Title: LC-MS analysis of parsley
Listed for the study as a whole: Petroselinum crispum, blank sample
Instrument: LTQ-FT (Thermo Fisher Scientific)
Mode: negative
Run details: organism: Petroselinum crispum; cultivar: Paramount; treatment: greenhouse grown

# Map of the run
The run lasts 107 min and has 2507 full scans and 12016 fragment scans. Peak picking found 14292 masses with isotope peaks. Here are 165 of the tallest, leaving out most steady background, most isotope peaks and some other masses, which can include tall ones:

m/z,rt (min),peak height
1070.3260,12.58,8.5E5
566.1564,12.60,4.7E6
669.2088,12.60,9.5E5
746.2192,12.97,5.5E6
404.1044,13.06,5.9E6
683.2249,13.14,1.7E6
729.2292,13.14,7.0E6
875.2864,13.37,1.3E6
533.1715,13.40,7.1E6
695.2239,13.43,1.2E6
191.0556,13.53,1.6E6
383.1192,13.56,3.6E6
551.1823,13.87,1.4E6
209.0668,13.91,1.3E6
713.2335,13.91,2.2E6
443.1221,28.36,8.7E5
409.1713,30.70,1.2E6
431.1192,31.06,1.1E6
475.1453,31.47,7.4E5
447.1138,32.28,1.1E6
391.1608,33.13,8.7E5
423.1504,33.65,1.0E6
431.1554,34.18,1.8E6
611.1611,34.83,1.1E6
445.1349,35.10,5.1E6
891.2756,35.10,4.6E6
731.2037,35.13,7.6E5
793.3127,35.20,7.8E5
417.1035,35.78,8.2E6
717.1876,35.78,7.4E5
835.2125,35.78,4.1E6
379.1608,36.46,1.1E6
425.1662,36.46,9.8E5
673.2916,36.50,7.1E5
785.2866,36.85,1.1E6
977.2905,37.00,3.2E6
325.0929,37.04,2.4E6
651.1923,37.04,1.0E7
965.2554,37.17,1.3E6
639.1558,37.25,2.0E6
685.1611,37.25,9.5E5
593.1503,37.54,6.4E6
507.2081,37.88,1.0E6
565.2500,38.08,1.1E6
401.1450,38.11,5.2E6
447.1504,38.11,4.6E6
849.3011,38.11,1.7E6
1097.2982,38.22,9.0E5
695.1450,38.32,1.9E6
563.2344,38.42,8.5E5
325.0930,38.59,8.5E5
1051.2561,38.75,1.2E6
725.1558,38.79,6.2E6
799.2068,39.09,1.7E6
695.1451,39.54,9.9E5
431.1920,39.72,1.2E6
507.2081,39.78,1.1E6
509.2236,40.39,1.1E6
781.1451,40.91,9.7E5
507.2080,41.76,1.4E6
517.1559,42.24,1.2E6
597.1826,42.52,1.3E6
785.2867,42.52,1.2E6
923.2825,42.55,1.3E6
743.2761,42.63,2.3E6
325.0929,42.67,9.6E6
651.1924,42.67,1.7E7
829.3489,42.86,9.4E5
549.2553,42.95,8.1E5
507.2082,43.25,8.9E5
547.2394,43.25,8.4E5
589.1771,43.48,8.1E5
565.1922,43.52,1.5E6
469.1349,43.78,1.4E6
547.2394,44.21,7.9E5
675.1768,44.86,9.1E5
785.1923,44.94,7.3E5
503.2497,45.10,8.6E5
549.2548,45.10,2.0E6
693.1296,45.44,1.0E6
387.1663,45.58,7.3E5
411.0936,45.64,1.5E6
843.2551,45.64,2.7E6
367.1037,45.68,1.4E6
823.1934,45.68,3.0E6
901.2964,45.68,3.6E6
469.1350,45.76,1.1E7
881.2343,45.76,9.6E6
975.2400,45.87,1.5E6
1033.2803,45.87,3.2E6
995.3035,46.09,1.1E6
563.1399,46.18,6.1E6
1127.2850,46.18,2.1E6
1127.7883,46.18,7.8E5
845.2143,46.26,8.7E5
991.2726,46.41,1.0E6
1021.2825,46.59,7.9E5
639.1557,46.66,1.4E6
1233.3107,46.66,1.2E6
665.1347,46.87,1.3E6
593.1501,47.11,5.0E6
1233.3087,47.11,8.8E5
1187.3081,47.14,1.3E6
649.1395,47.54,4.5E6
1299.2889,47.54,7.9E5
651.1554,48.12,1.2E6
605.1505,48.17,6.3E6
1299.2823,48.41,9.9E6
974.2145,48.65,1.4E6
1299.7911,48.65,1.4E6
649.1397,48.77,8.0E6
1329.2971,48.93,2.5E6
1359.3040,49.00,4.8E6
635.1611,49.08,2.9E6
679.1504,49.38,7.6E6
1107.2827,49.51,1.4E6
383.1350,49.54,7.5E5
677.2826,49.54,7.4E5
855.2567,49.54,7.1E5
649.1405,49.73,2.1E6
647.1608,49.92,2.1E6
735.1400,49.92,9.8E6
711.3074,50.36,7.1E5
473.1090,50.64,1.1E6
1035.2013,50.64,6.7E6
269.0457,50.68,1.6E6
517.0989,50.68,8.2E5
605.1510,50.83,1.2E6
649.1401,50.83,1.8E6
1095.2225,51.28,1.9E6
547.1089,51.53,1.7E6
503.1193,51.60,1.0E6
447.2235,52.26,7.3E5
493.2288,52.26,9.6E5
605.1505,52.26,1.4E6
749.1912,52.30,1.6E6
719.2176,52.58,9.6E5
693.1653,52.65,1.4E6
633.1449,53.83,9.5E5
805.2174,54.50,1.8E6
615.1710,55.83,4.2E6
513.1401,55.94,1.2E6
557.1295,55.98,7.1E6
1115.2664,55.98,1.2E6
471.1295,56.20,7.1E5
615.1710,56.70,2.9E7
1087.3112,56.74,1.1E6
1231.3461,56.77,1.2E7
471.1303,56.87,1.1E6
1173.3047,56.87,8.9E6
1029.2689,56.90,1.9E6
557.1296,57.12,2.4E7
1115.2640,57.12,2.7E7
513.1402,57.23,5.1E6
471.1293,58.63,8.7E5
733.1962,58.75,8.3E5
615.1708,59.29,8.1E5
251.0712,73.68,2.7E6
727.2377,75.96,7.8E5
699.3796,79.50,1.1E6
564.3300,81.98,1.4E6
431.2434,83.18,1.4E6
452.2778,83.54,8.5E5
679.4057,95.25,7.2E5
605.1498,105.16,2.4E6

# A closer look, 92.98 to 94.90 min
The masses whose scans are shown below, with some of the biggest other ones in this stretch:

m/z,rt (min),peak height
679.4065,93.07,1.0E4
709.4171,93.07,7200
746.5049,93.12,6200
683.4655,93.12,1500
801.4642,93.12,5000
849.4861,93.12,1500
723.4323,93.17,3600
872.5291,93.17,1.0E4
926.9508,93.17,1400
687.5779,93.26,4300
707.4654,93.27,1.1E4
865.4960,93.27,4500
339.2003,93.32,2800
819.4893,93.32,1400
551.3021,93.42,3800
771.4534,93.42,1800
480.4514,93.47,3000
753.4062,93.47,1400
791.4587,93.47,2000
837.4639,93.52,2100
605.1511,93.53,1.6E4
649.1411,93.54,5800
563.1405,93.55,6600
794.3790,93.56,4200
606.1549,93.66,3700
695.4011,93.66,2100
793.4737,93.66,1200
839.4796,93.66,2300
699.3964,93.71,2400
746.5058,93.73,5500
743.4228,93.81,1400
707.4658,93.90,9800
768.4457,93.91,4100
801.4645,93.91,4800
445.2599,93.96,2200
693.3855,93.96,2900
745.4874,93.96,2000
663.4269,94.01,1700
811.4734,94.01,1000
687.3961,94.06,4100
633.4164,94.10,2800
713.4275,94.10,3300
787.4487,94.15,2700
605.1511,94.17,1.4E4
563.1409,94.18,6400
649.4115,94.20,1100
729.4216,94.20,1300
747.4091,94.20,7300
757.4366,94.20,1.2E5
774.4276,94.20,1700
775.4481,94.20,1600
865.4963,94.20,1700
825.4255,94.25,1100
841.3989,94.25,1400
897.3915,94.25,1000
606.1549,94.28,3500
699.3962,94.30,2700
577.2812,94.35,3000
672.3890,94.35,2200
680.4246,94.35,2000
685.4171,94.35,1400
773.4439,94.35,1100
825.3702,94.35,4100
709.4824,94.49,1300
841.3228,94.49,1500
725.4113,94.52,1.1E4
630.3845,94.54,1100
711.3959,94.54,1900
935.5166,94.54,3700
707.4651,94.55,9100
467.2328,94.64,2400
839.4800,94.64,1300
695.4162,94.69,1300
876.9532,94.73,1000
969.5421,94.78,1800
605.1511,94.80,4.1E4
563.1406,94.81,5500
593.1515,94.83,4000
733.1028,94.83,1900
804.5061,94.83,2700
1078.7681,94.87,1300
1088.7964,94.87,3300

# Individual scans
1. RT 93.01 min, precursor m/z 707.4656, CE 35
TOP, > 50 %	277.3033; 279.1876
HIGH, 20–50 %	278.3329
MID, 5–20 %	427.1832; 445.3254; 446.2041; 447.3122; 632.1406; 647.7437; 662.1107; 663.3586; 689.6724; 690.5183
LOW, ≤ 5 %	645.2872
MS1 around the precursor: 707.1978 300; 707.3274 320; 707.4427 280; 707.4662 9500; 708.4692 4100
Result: Tentative composition C40H68O8P-. Some main peaks are unassigned, so the spectrum may be mixed.

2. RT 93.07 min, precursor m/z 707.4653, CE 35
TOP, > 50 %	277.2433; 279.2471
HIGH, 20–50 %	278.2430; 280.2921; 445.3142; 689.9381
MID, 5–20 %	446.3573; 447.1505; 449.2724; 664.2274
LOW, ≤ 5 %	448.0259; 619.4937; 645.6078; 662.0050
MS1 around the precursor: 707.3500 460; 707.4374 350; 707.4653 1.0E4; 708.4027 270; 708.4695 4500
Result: Tentative composition C40H68O8P-. Some main peaks are unassigned, so the spectrum may be mixed.

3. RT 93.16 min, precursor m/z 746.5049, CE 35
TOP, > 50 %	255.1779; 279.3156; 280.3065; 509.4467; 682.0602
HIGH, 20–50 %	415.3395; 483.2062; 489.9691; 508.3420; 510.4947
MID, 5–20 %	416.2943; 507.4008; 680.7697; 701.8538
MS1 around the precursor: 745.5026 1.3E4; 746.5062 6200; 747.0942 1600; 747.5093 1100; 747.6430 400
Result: Tentative composition C40H74O10P-. The selected precursor is its M+1 isotope peak.

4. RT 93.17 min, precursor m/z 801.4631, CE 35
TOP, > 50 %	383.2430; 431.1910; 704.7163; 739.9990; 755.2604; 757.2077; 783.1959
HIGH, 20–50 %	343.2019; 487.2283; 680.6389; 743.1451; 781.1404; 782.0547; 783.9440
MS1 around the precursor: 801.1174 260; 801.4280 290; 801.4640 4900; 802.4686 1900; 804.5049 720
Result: Fragments: 431.1910 C20H31O10-, 383.2430 C21H35O6-. Tentative composition C41H69O15-. Some main peaks are unassigned, so the spectrum may be mixed.

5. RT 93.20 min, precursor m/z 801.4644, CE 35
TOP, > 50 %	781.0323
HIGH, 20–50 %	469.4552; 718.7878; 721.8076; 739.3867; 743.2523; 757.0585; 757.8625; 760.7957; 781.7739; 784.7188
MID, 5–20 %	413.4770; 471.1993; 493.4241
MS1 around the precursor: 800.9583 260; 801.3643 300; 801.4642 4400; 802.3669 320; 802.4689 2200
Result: Tentative composition C41H69O15-. This scan alone may not settle the call. Some main peaks are unassigned, so the spectrum may be mixed.

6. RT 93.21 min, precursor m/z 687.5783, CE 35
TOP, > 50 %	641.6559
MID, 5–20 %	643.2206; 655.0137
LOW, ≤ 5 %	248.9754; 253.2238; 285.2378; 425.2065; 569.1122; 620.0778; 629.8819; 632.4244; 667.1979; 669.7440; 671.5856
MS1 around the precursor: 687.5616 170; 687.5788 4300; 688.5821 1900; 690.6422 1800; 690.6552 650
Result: Tentative composition C40H79O8-. Some main peaks are unassigned, so the spectrum may be mixed.

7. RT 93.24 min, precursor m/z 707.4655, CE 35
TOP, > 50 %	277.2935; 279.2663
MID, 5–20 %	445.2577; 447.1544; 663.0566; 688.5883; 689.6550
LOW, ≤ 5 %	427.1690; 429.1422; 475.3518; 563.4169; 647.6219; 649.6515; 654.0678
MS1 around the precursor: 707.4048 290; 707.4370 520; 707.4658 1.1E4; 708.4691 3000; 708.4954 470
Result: Tentative composition C40H68O8P-. This scan alone may not settle the call. Some main peaks are unassigned, so the spectrum may be mixed.

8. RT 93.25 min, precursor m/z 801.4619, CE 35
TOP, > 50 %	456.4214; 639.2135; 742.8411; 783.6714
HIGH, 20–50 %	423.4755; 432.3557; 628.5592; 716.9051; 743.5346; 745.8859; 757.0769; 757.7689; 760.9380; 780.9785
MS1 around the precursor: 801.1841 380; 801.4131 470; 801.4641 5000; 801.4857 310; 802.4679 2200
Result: Tentative composition C41H69O15-. This scan alone may not settle the call. Some main peaks are unassigned, so the spectrum may be mixed.

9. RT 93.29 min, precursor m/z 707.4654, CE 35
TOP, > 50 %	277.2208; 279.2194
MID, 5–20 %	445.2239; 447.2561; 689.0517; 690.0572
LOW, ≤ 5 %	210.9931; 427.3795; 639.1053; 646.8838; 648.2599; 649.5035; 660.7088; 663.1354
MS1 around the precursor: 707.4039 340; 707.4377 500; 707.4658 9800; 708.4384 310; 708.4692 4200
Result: Tentative composition C40H68O8P-.

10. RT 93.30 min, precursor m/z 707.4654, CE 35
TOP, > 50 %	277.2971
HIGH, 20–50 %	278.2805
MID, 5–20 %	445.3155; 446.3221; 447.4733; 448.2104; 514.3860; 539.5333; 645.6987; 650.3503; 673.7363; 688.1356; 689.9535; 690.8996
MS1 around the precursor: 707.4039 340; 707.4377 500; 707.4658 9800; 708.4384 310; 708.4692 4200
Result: Tentative composition C40H68O8P-. This scan alone may not settle the call. Some main peaks are unassigned, so the spectrum may be mixed.

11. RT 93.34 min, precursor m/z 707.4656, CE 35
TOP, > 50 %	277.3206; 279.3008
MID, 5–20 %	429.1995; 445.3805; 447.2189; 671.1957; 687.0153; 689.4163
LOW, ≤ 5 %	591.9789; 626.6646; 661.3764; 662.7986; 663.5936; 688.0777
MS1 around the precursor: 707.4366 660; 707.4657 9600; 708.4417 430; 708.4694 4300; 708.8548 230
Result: Tentative composition C40H68O8P-. This scan alone may not settle the call. Some main peaks are unassigned, so the spectrum may be mixed.

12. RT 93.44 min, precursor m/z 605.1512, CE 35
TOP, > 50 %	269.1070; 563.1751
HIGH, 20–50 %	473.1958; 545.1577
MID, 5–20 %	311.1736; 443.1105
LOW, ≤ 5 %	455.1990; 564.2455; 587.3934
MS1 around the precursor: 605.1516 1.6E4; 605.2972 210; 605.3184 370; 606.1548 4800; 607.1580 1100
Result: The ion is C28H29O15-. This scan alone may not settle the call. Some main peaks are unassigned, so the spectrum may be mixed.

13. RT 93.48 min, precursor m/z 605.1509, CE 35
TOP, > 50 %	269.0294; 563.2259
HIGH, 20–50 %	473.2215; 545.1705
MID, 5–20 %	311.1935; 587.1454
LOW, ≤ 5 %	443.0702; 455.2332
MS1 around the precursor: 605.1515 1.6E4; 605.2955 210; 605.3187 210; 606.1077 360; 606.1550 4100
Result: Tentative composition C28H29O15-. This scan alone may not settle the call.

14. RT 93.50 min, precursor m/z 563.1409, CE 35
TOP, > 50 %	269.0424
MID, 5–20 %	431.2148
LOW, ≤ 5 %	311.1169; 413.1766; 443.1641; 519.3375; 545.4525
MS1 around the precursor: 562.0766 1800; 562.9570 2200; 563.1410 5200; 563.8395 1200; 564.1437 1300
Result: The ion is C26H27O14-. This scan alone may not settle the call. Some main peaks are unassigned, so the spectrum may be mixed.

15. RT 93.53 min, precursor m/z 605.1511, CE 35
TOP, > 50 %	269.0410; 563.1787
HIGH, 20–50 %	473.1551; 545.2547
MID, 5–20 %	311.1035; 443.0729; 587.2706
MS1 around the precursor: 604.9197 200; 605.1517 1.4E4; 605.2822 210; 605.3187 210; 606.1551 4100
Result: Tentative composition C28H29O15-. This scan alone may not settle the call. Some main peaks are unassigned, so the spectrum may be mixed.

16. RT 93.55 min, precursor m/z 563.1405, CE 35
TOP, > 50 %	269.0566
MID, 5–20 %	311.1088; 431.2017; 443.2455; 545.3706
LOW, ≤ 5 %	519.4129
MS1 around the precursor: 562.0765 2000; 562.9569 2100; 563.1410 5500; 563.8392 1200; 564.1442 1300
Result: The ion is C26H27O14-. This scan alone may not settle the call. Some main peaks are unassigned, so the spectrum may be mixed.

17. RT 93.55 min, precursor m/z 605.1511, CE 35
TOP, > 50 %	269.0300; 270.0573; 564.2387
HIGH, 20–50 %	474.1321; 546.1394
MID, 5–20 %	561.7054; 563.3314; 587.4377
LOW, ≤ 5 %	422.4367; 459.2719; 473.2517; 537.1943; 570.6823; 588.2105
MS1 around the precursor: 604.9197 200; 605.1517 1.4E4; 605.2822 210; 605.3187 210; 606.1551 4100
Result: Tentative composition C28H29O15-.

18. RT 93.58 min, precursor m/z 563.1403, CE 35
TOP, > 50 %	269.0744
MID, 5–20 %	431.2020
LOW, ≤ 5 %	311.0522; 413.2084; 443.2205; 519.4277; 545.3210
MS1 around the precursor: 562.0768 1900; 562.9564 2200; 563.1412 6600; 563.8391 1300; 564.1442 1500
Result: The ion is C26H27O14-. This scan alone may not settle the call. Some main peaks are unassigned, so the spectrum may be mixed.

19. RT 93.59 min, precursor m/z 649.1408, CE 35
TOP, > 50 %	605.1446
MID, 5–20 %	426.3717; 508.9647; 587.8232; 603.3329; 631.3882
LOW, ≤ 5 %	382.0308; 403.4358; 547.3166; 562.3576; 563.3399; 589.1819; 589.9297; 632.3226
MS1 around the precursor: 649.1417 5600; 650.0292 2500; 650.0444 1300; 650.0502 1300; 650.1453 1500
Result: Tentative composition C29H29O17-.

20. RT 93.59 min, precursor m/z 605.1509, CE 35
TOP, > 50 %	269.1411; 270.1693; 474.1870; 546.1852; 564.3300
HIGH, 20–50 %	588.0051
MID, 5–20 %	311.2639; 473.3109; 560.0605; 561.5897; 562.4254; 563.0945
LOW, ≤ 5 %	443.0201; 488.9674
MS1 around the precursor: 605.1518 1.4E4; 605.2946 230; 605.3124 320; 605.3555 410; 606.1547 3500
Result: Tentative composition C28H29O15-. This scan alone may not settle the call. Some main peaks are unassigned, so the spectrum may be mixed.

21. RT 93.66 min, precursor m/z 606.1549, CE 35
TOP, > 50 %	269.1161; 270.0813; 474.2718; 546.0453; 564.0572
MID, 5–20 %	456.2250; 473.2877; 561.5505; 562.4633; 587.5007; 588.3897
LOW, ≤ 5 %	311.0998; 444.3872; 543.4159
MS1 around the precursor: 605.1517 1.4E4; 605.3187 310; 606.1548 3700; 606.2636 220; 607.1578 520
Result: Tentative composition C28H29O15-. The selected precursor is its M+1 isotope peak.

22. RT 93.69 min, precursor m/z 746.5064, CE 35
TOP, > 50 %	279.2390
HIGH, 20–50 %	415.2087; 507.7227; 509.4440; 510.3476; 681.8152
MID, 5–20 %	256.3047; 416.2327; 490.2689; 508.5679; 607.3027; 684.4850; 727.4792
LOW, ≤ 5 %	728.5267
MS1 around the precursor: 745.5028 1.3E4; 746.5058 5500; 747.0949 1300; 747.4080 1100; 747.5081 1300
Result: [M+HCOO]- of C39H67N5O6; a weak lead is Soblidotin, CCC(C)C(C(CC(=O)N1CCCC1C(OC)C(C)C(=O)NCCc1ccccc1)OC)N(C)C(=O)C(NC(=O)C(C(C)C)N(C)C)C(C)C or something close to it.

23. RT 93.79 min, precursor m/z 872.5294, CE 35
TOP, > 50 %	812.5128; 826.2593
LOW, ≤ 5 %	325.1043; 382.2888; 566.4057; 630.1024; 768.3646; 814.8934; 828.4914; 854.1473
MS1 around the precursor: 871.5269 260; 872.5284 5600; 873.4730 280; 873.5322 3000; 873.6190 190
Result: Tentative composition C45H79NO13P-.

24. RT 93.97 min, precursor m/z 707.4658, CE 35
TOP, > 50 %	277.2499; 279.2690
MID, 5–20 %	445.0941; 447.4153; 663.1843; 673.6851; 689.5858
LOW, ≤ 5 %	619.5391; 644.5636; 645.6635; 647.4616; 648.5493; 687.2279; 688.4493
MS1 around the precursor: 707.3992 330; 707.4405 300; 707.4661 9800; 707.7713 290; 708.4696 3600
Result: Tentative formulas, best first: C42H63N2O7- 0.08.

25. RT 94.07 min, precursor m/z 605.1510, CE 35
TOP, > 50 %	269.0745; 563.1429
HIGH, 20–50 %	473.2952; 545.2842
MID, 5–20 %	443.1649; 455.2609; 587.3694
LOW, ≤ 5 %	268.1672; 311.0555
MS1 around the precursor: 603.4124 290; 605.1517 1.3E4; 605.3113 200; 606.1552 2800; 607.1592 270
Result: Tentative composition C28H29O15-. Some main peaks are unassigned, so the spectrum may be mixed.

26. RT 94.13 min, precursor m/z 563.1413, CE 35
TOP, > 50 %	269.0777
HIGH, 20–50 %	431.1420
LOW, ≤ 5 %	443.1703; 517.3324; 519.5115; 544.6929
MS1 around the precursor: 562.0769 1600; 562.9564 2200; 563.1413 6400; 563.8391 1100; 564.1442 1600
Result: The ion is C26H27O14-. This scan alone may not settle the call. Some main peaks are unassigned, so the spectrum may be mixed.

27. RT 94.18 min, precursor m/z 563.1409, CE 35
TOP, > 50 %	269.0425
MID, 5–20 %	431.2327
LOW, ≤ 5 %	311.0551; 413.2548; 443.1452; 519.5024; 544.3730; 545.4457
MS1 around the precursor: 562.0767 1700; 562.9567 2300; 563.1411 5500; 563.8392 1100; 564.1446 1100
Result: Tentative composition C26H27O14-. Some main peaks are unassigned, so the spectrum may be mixed.

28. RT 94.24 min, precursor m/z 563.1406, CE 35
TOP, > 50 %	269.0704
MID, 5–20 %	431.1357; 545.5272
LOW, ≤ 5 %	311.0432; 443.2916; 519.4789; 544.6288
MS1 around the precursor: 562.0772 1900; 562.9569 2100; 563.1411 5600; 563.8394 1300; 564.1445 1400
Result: The ion is C26H27O14-. This scan alone may not settle the call. Some main peaks are unassigned, so the spectrum may be mixed.

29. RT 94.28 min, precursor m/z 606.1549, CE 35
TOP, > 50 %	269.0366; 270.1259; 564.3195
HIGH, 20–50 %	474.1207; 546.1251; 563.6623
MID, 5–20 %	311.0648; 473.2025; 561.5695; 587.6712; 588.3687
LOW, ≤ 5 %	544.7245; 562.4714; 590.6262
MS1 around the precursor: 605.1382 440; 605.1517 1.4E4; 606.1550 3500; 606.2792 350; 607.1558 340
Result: Tentative composition C28H29O15-. The selected precursor is its M+1 isotope peak.

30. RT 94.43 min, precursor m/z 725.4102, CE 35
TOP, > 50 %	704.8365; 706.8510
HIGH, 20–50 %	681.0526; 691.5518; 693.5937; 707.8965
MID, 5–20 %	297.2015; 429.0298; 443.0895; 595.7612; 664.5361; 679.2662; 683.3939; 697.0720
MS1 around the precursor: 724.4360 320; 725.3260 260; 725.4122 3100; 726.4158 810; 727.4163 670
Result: Tentative composition C38H61O13-. This scan alone may not settle the call. Some main peaks are unassigned, so the spectrum may be mixed.

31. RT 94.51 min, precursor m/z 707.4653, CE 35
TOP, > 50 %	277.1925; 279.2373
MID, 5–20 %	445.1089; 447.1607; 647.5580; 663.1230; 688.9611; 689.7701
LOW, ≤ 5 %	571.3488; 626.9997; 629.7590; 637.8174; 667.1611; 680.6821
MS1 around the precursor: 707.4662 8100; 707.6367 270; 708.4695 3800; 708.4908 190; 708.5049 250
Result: Tentative composition C40H68O8P-. Some main peaks are unassigned, so the spectrum may be mixed.

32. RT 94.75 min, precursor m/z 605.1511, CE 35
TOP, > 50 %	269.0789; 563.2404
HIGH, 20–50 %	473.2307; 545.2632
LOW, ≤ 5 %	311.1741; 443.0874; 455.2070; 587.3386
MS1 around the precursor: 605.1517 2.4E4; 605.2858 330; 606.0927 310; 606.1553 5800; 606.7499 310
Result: Tentative composition C28H29O15-. This scan alone may not settle the call. Some main peaks are unassigned, so the spectrum may be mixed.

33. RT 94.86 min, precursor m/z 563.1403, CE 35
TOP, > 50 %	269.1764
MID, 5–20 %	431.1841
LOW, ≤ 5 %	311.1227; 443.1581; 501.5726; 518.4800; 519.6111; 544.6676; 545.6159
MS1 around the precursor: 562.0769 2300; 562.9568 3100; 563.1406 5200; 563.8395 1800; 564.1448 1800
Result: Tentative composition C26H27O14-. The spectrum may be mixed.

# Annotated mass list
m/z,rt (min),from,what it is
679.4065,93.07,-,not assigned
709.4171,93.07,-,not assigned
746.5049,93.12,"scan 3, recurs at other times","perhaps an isotope peak of C40H74O10P- (perhaps background, or a peak's tail)"
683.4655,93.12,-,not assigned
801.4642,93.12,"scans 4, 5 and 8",tentatively C41H69O15- (the spectrum may be mixed)
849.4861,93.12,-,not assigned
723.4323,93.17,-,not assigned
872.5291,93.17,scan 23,tentatively C45H79NO13P-
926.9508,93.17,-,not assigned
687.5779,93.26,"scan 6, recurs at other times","tentatively C40H79O8- (the spectrum may be mixed) (perhaps background, or a peak's tail)"
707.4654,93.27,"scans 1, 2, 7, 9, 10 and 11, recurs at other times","tentatively C40H68O8P- (the spectrum may be mixed) (perhaps background, or a peak's tail)"
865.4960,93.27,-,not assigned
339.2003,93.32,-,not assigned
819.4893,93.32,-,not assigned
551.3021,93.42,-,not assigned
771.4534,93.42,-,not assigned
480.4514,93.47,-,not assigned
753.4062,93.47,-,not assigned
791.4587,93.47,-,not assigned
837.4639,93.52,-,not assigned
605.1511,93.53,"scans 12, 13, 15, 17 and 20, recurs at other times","probably C28H29O15- (the spectrum may be mixed) (perhaps background, or a peak's tail)"
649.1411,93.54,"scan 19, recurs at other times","tentatively C29H29O17- (perhaps background, or a peak's tail)"
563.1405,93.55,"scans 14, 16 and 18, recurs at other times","probably C26H27O14- (the spectrum may be mixed) (perhaps background, or a peak's tail)"
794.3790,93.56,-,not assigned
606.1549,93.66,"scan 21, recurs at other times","perhaps an isotope peak of C28H29O15- (perhaps background, or a peak's tail)"
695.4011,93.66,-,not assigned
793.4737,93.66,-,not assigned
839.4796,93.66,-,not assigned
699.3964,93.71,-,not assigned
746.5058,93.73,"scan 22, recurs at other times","tentatively Soblidotin or an isomer, C39H67N5O6 [M+HCOO]- (perhaps background, or a peak's tail)"
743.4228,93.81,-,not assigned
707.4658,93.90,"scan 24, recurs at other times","not assigned (perhaps background, or a peak's tail)"
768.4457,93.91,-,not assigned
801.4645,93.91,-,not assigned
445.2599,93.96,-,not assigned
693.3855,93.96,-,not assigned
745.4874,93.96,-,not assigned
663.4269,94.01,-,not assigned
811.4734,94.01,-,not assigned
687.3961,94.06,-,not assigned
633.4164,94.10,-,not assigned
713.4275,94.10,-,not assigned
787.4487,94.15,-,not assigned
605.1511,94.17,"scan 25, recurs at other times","tentatively C28H29O15- (the spectrum may be mixed) (perhaps background, or a peak's tail)"
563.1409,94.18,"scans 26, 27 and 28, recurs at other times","probably C26H27O14- (the spectrum may be mixed) (perhaps background, or a peak's tail)"
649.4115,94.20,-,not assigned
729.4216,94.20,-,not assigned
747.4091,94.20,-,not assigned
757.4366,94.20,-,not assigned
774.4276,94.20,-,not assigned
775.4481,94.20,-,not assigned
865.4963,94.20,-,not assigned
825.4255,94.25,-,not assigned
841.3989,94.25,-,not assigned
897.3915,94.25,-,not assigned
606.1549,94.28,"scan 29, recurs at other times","perhaps an isotope peak of C28H29O15- (perhaps background, or a peak's tail)"
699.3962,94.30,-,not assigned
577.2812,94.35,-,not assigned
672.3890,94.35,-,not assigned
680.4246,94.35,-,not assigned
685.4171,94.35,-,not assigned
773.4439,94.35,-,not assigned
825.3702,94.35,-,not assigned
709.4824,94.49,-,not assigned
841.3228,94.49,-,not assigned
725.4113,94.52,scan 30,tentatively C38H61O13- (the spectrum may be mixed)
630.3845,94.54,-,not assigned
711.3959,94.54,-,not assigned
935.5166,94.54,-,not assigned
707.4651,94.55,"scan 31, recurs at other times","tentatively C40H68O8P- (the spectrum may be mixed) (perhaps background, or a peak's tail)"
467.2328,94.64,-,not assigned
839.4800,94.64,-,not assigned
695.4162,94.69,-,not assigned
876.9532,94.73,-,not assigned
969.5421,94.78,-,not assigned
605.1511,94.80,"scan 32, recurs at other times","tentatively C28H29O15- (the spectrum may be mixed) (perhaps background, or a peak's tail)"
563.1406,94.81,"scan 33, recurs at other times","tentatively C26H27O14- (the spectrum may be mixed) (perhaps background, or a peak's tail)"
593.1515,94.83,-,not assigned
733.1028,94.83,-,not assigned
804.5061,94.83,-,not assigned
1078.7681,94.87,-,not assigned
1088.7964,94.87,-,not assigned